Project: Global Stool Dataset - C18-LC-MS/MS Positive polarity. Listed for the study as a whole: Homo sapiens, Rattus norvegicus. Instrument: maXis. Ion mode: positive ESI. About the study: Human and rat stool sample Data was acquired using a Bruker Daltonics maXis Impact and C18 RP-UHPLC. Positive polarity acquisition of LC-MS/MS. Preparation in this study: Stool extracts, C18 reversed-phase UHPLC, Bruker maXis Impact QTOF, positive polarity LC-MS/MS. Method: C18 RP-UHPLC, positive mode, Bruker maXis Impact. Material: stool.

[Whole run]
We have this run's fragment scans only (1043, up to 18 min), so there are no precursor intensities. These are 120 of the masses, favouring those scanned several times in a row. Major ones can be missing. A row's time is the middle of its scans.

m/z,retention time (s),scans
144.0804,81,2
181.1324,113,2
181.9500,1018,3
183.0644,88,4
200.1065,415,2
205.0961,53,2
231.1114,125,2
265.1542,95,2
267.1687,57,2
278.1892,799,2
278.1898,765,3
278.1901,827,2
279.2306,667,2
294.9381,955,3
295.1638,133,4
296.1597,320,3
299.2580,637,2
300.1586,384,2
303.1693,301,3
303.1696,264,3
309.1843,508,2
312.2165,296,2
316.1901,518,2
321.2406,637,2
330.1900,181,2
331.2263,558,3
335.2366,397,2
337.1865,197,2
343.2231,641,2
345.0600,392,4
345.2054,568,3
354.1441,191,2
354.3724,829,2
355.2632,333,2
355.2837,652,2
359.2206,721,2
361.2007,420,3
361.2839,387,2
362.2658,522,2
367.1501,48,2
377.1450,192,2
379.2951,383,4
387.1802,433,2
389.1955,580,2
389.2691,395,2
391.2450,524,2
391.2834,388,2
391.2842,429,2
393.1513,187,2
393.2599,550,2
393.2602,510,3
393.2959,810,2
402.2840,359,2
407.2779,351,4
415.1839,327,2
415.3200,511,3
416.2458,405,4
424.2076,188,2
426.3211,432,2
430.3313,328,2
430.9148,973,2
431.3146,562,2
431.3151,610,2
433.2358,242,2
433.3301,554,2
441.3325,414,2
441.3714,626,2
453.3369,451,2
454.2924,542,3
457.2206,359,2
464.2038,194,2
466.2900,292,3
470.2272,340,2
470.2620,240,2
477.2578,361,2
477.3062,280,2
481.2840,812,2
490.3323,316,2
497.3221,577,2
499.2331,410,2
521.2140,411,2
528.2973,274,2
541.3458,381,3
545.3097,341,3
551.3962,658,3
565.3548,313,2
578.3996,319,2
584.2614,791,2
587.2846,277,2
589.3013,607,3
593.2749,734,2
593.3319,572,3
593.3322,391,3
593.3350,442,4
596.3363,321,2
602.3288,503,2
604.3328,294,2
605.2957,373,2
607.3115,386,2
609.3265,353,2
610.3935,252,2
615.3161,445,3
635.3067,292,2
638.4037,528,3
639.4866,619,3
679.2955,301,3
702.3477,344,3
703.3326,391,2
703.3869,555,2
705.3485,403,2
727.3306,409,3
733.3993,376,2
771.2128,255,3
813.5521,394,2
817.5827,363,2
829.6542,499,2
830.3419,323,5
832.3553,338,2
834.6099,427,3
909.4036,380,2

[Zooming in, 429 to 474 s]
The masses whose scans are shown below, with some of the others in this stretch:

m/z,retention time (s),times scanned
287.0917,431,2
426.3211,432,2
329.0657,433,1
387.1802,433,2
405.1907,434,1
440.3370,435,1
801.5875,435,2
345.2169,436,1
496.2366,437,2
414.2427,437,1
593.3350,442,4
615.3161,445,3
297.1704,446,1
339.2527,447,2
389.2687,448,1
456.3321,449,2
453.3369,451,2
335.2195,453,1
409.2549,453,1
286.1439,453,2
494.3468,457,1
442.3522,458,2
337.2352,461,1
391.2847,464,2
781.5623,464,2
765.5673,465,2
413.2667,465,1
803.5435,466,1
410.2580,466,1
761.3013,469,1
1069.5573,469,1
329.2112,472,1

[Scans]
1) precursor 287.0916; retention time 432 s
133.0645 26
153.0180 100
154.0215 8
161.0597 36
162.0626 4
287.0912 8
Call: Neutral formula C16H14O5 ([M+H]+); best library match isosakuranetin, SMILES c1(O)cc(O)cc2c1C(=O)CC(c1ccc(OC)cc1)O2. Class: Phenylpropanoids and polyketides / Flavonoids.
Peak formulas, by exact mass:
- m/z 133.0645 C9H9O+
- m/z 153.0180 C7H5O4+
- m/z 161.0597 C10H9O2+
- m/z 287.0912 C16H15O5+ precursor

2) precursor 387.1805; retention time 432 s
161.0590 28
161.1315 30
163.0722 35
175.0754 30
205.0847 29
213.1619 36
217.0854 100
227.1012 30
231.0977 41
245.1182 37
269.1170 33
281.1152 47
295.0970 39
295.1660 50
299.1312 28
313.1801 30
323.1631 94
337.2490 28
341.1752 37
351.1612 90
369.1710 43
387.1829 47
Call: Ion C22H27O6+, likely [M+H]+ of C22H26O6; structure open.
Peak formulas, by exact mass:
- m/z 161.0590 C10H9O2+
- m/z 161.1315 C12H17+
- m/z 175.0754 C11H11O2+
- m/z 205.0847 C12H13O3+
- m/z 213.1619 C16H21+
- m/z 217.0854 C13H13O3+
- m/z 269.1170 C17H17O3+
- m/z 281.1152 C18H17O3+
- m/z 295.1660 C20H23O2+
- m/z 313.1801 C20H25O3+
- m/z 323.1631 C21H23O3+
- m/z 341.1752 C21H25O4+
- m/z 387.1829 C22H27O6+ precursor

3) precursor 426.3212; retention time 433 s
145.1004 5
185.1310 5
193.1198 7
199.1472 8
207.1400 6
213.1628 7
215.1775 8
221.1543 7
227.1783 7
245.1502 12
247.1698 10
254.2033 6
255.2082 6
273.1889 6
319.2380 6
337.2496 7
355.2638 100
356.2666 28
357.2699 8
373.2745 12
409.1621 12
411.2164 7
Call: Tentative composition C24H44NO5+. Another ion of the same compound would help confirm this.
Peak formulas, by exact mass:
- m/z 145.1004 C11H13+
- m/z 185.1310 C14H17+
- m/z 199.1472 C15H19+
- m/z 213.1628 C16H21+
- m/z 215.1775 C16H23+
- m/z 227.1783 C17H23+
- m/z 337.2496 C24H33O+
- m/z 355.2638 C24H35O2+
- m/z 373.2745 C24H37O3+

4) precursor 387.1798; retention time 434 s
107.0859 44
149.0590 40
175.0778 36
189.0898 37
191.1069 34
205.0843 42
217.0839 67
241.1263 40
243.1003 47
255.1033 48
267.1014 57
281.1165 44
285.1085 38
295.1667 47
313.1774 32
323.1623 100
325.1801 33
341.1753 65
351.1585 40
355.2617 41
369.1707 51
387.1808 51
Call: The ion is C22H27O6+.
Peak formulas, by exact mass:
- m/z 107.0859 C8H11+
- m/z 149.0590 C9H9O2+
- m/z 189.0898 C12H13O2+
- m/z 191.1069 C12H15O2+
- m/z 205.0843 C12H13O3+
- m/z 217.0839 C13H13O3+
- m/z 243.1003 C15H15O3+
- m/z 267.1014 C17H15O3+
- m/z 281.1165 C18H17O3+
- m/z 295.1667 C20H23O2+
- m/z 313.1774 C20H25O3+
- m/z 323.1623 C21H23O3+
- m/z 325.1801 C21H25O3+
- m/z 341.1753 C21H25O4+
- m/z 351.1585 C22H23O4+
- m/z 369.1707 C22H25O5+
- m/z 387.1808 C22H27O6+ precursor

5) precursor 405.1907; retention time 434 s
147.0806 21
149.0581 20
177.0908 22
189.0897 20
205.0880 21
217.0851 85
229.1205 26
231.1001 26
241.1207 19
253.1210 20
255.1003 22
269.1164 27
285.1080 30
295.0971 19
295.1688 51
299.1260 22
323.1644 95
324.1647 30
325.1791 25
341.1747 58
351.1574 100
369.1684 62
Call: Ion C22H29O7+, likely [M+H]+ of C22H28O7; structure open.
Peak formulas, by exact mass:
- m/z 147.0806 C10H11O+
- m/z 149.0581 C9H9O2+
- m/z 177.0908 C11H13O2+
- m/z 189.0897 C12H13O2+
- m/z 217.0851 C13H13O3+
- m/z 229.1205 C15H17O2+
- m/z 231.1001 C14H15O3+
- m/z 241.1207 C16H17O2+
- m/z 253.1210 C17H17O2+
- m/z 255.1003 C16H15O3+
- m/z 269.1164 C17H17O3+
- m/z 295.1688 C20H23O2+
- m/z 299.1260 C18H19O4+
- m/z 323.1644 C21H23O3+
- m/z 325.1791 C21H25O3+
- m/z 341.1747 C21H25O4+
- m/z 351.1574 C22H23O4+
- m/z 369.1684 C22H25O5+

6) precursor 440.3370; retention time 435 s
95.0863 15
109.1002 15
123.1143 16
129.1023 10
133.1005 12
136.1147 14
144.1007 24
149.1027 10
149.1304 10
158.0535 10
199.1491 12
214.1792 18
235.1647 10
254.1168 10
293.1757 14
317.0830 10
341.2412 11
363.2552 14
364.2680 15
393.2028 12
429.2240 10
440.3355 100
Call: Tentative composition C25H46NO5+.

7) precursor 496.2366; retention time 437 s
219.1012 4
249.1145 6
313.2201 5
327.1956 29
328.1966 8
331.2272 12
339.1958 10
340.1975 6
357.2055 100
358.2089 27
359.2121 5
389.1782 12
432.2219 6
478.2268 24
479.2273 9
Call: Ion C25H38NO7S+, likely [M+H]+ of C25H37NO7S; structure open.
Peak formulas, by exact mass:
- m/z 219.1012 C13H15O3+
- m/z 249.1145 C11H21O4S+
- m/z 313.2201 C18H33O2S+
- m/z 389.1782 C22H29O4S+
- m/z 478.2268 C25H36NO6S+

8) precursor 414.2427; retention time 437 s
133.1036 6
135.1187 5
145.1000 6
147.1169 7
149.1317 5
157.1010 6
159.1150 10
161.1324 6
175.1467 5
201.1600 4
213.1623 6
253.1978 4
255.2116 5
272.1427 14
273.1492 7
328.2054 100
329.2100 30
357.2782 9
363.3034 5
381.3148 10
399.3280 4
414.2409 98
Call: Ranked ion formulas (unconfirmed): C28H32NO2+, score 0.64. If C28H32NO2+: fragment formulas: 328.2054 C24H26N+, 272.1427 C20H18N+, 213.1623 C16H21+, 175.1467 C13H19+, 161.1324 C12H17+, 159.1150 C12H15+, 157.1010 C12H13+, 149.1317 C11H17+, 147.1169 C11H15+, 145.1000 C11H13+.

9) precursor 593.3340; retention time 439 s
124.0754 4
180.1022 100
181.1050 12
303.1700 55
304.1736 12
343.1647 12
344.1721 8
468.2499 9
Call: Tentatively Urobilinogen, CCC1=C(C)C(Cc2[nH]c(Cc3[nH]c(CC4NC(=O)C(C)=C4CC)c(C)c3CCC(=O)O)c(CCC(=O)O)c2C)NC1=O (C33H44N4O6, [M+H]+). Likely class: Tetrapyrroles and derivatives.
Candidates for C33H44N4O6 [M+H]+, with the chance of each:
- Urobilinogen, CCC1=C(C)C(Cc2[nH]c(Cc3[nH]c(CC4NC(=O)C(C)=C4CC)c(C)c3CCC(=O)O)c(CCC(=O)O)c2C)NC1=O (0.65)
- CCC1=C(C)C(Cc2[nH]c(Cc3[nH]c(CC4NC(=O)C(CC)=C4C)c(C)c3CCC(=O)O)c(CCC(=O)O)c2C)NC1=O (0.06)
- not listed (0.29)
Peak formulas, by exact mass:
- m/z 124.0754 C7H10NO+
- m/z 180.1022 C10H14NO2+
- m/z 303.1700 C17H23N2O3+
- m/z 343.1647 C19H23N2O4+

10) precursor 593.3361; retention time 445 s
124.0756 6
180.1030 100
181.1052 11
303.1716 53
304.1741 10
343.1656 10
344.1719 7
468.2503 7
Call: The ion is C33H45N4O6+.

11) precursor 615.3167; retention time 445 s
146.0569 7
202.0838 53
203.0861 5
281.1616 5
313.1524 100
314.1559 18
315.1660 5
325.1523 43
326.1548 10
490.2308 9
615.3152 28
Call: Elutes with scan 9, and together they fit one molecule, C33H44N4O6, as [M+H]+ there and [M+Na]+ here. Likely Urobilinogen, CCC1=C(C)C(Cc2[nH]c(Cc3[nH]c(CC4NC(=O)C(C)=C4CC)c(C)c3CCC(=O)O)c(CCC(=O)O)c2C)NC1=O (C33H44N4O6, [M+Na]+). Likely class: Tetrapyrroles and derivatives.
Candidates for C33H44N4O6 [M+Na]+, with the chance of each:
- Urobilinogen, CCC1=C(C)C(Cc2[nH]c(Cc3[nH]c(CC4NC(=O)C(C)=C4CC)c(C)c3CCC(=O)O)c(CCC(=O)O)c2C)NC1=O (0.72)
- CCC1=C(C)C(Cc2[nH]c(Cc3[nH]c(CC4NC(=O)C(CC)=C4C)c(C)c3CCC(=O)O)c(CCC(=O)O)c2C)NC1=O (0.08)
- not listed (0.20)
Peak formulas, by exact mass:
- m/z 146.0569 C7H9NNaO+
- m/z 202.0838 C10H13NNaO2+
- m/z 615.3152 C33H44N4NaO6+ precursor

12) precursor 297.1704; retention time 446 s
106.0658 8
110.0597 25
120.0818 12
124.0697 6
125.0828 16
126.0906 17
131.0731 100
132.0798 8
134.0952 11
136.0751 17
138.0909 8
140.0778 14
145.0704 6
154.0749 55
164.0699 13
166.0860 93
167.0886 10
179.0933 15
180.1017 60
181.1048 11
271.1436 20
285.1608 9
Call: By mass alone: 132.0798 C9H10N+, 106.0658 C7H8N+.

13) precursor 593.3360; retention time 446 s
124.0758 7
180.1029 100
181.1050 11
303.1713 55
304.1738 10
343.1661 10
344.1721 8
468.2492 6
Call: Appears at about the same time as scan 11, and the two masses fit one molecule, C33H44N4O6, as [M+Na]+ there and [M+H]+ here. That would make the ion C33H45N4O6+.

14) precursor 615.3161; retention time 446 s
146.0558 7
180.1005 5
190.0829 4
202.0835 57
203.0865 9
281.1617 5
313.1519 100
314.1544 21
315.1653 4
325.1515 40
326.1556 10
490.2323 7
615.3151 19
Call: Comes out with scan 9, and together they fit one molecule, C33H44N4O6, as [M+H]+ there and [M+Na]+ here. Likely Urobilinogen, CCC1=C(C)C(Cc2[nH]c(Cc3[nH]c(CC4NC(=O)C(C)=C4CC)c(C)c3CCC(=O)O)c(CCC(=O)O)c2C)NC1=O (C33H44N4O6, [M+Na]+). Likely class: Tetrapyrroles and derivatives.
Candidates for C33H44N4O6 [M+Na]+, with the chance of each:
- Urobilinogen, CCC1=C(C)C(Cc2[nH]c(Cc3[nH]c(CC4NC(=O)C(C)=C4CC)c(C)c3CCC(=O)O)c(CCC(=O)O)c2C)NC1=O (0.72)
- CCC1=C(C)C(Cc2[nH]c(Cc3[nH]c(CC4NC(=O)C(CC)=C4C)c(C)c3CCC(=O)O)c(CCC(=O)O)c2C)NC1=O (0.08)
- not listed (0.20)
Peak formulas, by exact mass:
- m/z 146.0558 C4H8N3O3+
- m/z 180.1005 C10H14NO2+
- m/z 190.0829 C9H13NNaO2+
- m/z 202.0835 C10H13NNaO2+
- m/z 615.3151 C33H44N4NaO6+ precursor

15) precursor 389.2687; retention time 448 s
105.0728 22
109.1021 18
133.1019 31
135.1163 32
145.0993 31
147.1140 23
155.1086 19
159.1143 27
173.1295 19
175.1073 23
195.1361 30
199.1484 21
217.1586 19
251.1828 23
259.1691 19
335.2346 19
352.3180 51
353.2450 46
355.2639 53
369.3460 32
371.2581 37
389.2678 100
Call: The ion is C24H37O4+.

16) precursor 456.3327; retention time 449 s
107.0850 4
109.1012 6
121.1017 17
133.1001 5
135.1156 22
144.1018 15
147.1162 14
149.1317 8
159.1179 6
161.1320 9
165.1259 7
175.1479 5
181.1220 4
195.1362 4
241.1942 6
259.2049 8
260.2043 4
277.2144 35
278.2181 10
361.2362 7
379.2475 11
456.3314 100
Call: Tentative composition C25H46NO6+.
Peak formulas, by exact mass:
- m/z 107.0850 C8H11+
- m/z 109.1012 C8H13+
- m/z 121.1017 C9H13+
- m/z 133.1001 C10H13+
- m/z 135.1156 C10H15+
- m/z 144.1018 C7H14NO2+
- m/z 147.1162 C11H15+
- m/z 149.1317 C11H17+
- m/z 161.1320 C12H17+
- m/z 165.1259 C11H17O+
- m/z 175.1479 C13H19+
- m/z 181.1220 C11H17O2+
- m/z 195.1362 C12H19O2+
- m/z 241.1942 C18H25+
- m/z 277.2144 C18H29O2+
- m/z 361.2362 C22H33O4+
- m/z 379.2475 C22H35O5+
- m/z 456.3314 C25H46NO6+ precursor

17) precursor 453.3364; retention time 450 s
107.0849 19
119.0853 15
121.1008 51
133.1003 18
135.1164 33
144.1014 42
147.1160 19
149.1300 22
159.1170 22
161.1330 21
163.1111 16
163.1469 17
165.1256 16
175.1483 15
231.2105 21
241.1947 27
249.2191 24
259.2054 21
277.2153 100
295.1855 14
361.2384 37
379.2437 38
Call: Tentative composition C30H45O3+. Another ion of the same compound would help confirm this.
Peak formulas, by exact mass:
- m/z 107.0849 C8H11+
- m/z 119.0853 C9H11+
- m/z 121.1008 C9H13+
- m/z 133.1003 C10H13+
- m/z 135.1164 C10H15+
- m/z 147.1160 C11H15+
- m/z 159.1170 C12H15+
- m/z 163.1111 C11H15O+
- m/z 163.1469 C12H19+
- m/z 165.1256 C11H17O+
- m/z 175.1483 C13H19+
- m/z 231.2105 C17H27+
- m/z 241.1947 C18H25+
- m/z 249.2191 C17H29O+
- m/z 259.2054 C18H27O+
- m/z 277.2153 C18H29O2+

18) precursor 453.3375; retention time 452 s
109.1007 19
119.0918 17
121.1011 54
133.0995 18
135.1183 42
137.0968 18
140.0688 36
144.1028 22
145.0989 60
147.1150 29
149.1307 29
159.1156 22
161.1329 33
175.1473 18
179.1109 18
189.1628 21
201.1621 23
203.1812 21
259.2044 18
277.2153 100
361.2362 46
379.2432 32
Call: Tentative composition C30H45O3+.

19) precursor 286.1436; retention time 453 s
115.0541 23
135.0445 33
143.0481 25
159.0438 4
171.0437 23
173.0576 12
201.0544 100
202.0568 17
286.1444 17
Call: Level 3: C17H19NO3 | [M+H]+ | Piperine or isomer | c1(C=CC=CC(=O)N2CCCCC2)ccc2c(c1)OCO2. Belongs to Alkaloids and derivatives.
Peak formulas, by exact mass:
- m/z 115.0541 C9H7+
- m/z 135.0445 C8H7O2+
- m/z 143.0481 C10H7O+
- m/z 159.0438 C10H7O2+
- m/z 171.0437 C11H7O2+
- m/z 201.0544 C12H9O3+
- m/z 286.1444 C17H20NO3+ precursor

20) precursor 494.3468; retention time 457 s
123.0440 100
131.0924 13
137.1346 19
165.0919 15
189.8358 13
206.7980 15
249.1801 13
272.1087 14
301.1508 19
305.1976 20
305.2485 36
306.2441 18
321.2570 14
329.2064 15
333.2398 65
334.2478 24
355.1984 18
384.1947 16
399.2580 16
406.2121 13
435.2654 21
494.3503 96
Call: By mass alone: 123.0440 C7H7O2+.

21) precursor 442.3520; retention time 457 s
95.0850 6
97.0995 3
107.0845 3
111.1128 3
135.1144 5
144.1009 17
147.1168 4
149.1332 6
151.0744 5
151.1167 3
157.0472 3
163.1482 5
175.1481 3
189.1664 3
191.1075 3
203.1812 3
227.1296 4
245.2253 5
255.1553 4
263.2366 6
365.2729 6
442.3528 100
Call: Tentative composition C25H48NO5+.

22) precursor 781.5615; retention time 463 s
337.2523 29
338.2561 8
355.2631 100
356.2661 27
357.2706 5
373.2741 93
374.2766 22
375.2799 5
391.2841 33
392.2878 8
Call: The ion is C48H77O8+. Likely class: Steroids and steroid derivatives.
Peak formulas, by exact mass:
- m/z 337.2523 C24H33O+
- m/z 355.2631 C24H35O2+
- m/z 373.2741 C24H37O3+
- m/z 391.2841 C24H39O4+

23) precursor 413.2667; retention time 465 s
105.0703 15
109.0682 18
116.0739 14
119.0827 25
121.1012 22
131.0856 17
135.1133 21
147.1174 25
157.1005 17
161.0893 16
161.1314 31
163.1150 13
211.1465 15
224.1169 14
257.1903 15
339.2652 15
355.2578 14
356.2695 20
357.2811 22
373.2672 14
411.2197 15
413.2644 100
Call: Tentatively 12-Ketolithocholic acid, CC(CCC(=O)O)C1CCC2C3CCC4CC(O)CCC4(C)C3CC(=O)C12C or a related isomer (C24H38O4, [M+Na]+). This scan alone may not settle the call.
Candidates for C24H38O4 [M+Na]+, with the chance of each:
- 12-Ketolithocholic acid, CC(CCC(=O)O)C1CCC2C3CCC4CC(O)CCC4(C)C3CC(=O)C12C (0.25)
- 3a,7k-chenodeoxy-cholic-acid, CC(CCC(=O)O)C1CCC2C3C(=O)CC4CC(O)CCC4(C)C3CCC12C (0.11)
- 3beta,6beta-Dihydroxychol-4-en-24-oic Acid, CC(CCC(=O)O)C1CCC2C3CC(O)C4=CC(O)CCC4(C)C3CCC12C (0.11)
- 3beta-Hydroxy-11-oxo-5beta-cholan-24-oic Acid, CC(CCC(=O)O)C1CCC2C3CCC4CC(O)CCC4(C)C3C(=O)CC12C (0.05)
- 3beta,19-Dihydroxychol-5-en-24-oic Acid, CC(CCC(=O)O)C1CCC2C3CC=C4CC(O)CCC4(CO)C3CCC12C (0.03)
- not listed (0.45)
Peak formulas, by exact mass:
- m/z 105.0703 C8H9+
- m/z 121.1012 C9H13+
- m/z 131.0856 C10H11+
- m/z 157.1005 C12H13+
- m/z 161.1314 C12H17+
- m/z 211.1465 C16H19+
- m/z 257.1903 C18H25O+
- m/z 339.2652 C22H36NaO+
- m/z 355.2578 C22H36NaO2+
- m/z 413.2644 C24H38NaO4+ precursor

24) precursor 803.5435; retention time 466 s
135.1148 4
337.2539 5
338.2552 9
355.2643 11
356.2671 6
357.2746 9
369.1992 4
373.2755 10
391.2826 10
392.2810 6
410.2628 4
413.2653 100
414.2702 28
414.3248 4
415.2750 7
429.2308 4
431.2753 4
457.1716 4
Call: Comes out with scan 23, and the two masses fit one molecule, C24H38O4, as [M+Na]+ there and [2M+Na]+ here. The ion is then C48H76NaO8+.

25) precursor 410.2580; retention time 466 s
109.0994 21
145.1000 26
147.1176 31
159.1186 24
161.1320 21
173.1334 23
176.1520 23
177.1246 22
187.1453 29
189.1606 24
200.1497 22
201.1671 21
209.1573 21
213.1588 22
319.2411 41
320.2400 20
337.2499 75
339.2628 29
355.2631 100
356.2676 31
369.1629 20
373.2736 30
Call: By mass alone: 161.1320 C12H17+, 145.1000 C11H13+.

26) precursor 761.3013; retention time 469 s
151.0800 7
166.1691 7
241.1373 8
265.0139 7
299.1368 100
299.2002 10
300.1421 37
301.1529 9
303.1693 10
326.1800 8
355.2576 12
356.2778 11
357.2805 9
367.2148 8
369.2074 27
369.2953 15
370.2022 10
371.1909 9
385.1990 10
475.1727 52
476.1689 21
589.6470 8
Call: Tentatively Bilirubin glucuronide, C=CC1=C(C)C(=Cc2[nH]c(Cc3[nH]c(C=C4NC(=O)C(C)=C4C=C)c(C)c3CCC(=O)O)c(CCC(=O)OC3OC(C(=O)O)C(O)C(O)C3O)c2C)NC1=O or a related isomer (C39H44N4O12, [M+H]+). Likely class: Tetrapyrroles and derivatives. This scan alone may not settle the call.
Candidates for C39H44N4O12 [M+H]+, with the chance of each:
- Bilirubin glucuronide, C=CC1=C(C)C(=Cc2[nH]c(Cc3[nH]c(C=C4NC(=O)C(C)=C4C=C)c(C)c3CCC(=O)O)c(CCC(=O)OC3OC(C(=O)O)C(O)C(O)C3O)c2C)NC1=O (0.19)
- mono(glucosyluronic acid)bilirubin, C=CC1=C(C)C(=Cc2[nH]c(Cc3[nH]c(C=C4NC(=O)C(C)=C4C=C)c(C)c3CCC(=O)OC3OC(C(=O)O)C(O)C(O)C3O)c(CCC(=O)O)c2C)NC1=O (0.17)
- not listed (0.64)
Peak formulas, by exact mass:
- m/z 241.1373 C8H21N2O6+
- m/z 299.1368 C17H19N2O3+
- m/z 299.2002 C20H27O2+
- m/z 301.1529 C17H21N2O3+
- m/z 303.1693 C17H23N2O3+
- m/z 326.1800 C13H28NO8+
- m/z 355.2576 C19H35N2O4+
- m/z 369.2074 C24H25N4+
- m/z 476.1689 C27H26NO7+

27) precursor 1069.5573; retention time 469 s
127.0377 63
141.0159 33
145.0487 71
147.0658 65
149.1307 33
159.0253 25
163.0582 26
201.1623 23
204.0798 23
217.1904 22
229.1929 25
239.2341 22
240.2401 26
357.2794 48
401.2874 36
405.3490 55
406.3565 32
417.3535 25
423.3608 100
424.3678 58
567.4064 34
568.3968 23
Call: Likely Soyasaponin bg, CC1=C(O)C(=O)CC(OC2CC(C)(C)CC3C4=CCC5C6(C)CCC(OC7OC(C(=O)O)C(O)C(O)C7OC7OC(CO)C(O)C(O)C7OC7OC(C)C(O)C(O)C7O)C(C)(CO)C6CCC5(C)C4(C)CCC23C)O1 or a close isomer (C54H84O21, [M+H]+).
Candidates for C54H84O21 [M+H]+, with the chance of each:
- Soyasaponin bg, CC1=C(O)C(=O)CC(OC2CC(C)(C)CC3C4=CCC5C6(C)CCC(OC7OC(C(=O)O)C(O)C(O)C7OC7OC(CO)C(O)C(O)C7OC7OC(C)C(O)C(O)C7O)C(C)(CO)C6CCC5(C)C4(C)CCC23C)O1 (0.45)
- not listed (0.55)
Peak formulas, by exact mass:
- m/z 127.0377 C6H7O3+
- m/z 145.0487 C6H9O4+
- m/z 149.1307 C11H17+
- m/z 163.0582 C6H11O5+
- m/z 201.1623 C15H21+
- m/z 229.1929 C17H25+
- m/z 357.2794 C24H37O2+
- m/z 401.2874 C22H41O6+
- m/z 405.3490 C30H45+
- m/z 406.3565 C30H46+•
- m/z 417.3535 C24H49O5+
- m/z 423.3608 C30H47O+
- m/z 424.3678 C30H48O+•

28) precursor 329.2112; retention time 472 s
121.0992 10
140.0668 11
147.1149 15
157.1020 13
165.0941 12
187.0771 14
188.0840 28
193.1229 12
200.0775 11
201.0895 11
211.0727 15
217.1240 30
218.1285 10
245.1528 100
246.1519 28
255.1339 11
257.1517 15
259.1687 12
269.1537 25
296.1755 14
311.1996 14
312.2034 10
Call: The ion is C21H29O3+.

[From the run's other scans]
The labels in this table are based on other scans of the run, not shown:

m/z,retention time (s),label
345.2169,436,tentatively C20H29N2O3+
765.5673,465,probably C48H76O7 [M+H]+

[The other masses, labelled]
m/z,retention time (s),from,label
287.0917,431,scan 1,"putatively isosakuranetin, C16H14O5 [M+H]+"
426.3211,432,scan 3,tentatively C24H44NO5+
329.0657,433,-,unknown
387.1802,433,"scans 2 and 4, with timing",probably [M+H-H2O]+ of the molecule that gives 405.1907 (C22H28O7)
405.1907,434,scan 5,probably C22H28O7 [M+H]+
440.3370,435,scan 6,tentatively C25H46NO5+
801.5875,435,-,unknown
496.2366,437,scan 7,probably C25H37NO7S [M+H]+
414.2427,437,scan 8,unknown
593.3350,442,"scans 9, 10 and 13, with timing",probably [M+H]+ of the molecule that gives 615.3161 (likely Urobilinogen)
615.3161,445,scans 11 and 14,"likely Urobilinogen, C33H44N4O6 [M+Na]+"
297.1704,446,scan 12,unknown
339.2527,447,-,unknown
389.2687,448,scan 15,probably C24H37O4+
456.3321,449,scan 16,tentatively C25H46NO6+
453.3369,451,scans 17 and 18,tentatively C30H45O3+
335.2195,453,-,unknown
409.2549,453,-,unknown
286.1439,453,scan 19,"tentatively Piperine or an isomer, C17H19NO3 [M+H]+"
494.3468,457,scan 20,unknown
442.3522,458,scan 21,tentatively C25H48NO5+
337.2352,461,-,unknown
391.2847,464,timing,probably [M+H]+ of the molecule that gives 413.2667 (tentatively 12-Ketolithocholic acid or an isomer)
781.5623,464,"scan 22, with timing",probably [2M+H]+ of the molecule that gives 413.2667 (tentatively 12-Ketolithocholic acid or an isomer)
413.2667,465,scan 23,"tentatively 12-Ketolithocholic acid or an isomer, C24H38O4 [M+Na]+"
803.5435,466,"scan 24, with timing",probably [2M+Na]+ of the molecule that gives 413.2667 (tentatively 12-Ketolithocholic acid or an isomer)
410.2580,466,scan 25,unknown
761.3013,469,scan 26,"tentatively Bilirubin glucuronide or an isomer, C39H44N4O12 [M+H]+"
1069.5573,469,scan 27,"likely Soyasaponin bg or an isomer, C54H84O21 [M+H]+"
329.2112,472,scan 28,probably C21H29O3+

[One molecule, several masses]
- At 434 s, 2 masses probably come from one molecule, C22H28O7: 405.1907 [M+H]+ and 387.1802 [M+H-H2O]+.
- At 445 s, 2 masses probably come from one molecule, likely Urobilinogen (C33H44N4O6): 615.3161 [M+Na]+ and 593.3350 [M+H]+.
- At 465 s, 4 masses probably come from one molecule, tentatively 12-Ketolithocholic acid or an isomer (C24H38O4): 413.2667 [M+Na]+, 391.2847 [M+H]+, 781.5623 [2M+H]+ and 803.5435 [2M+Na]+.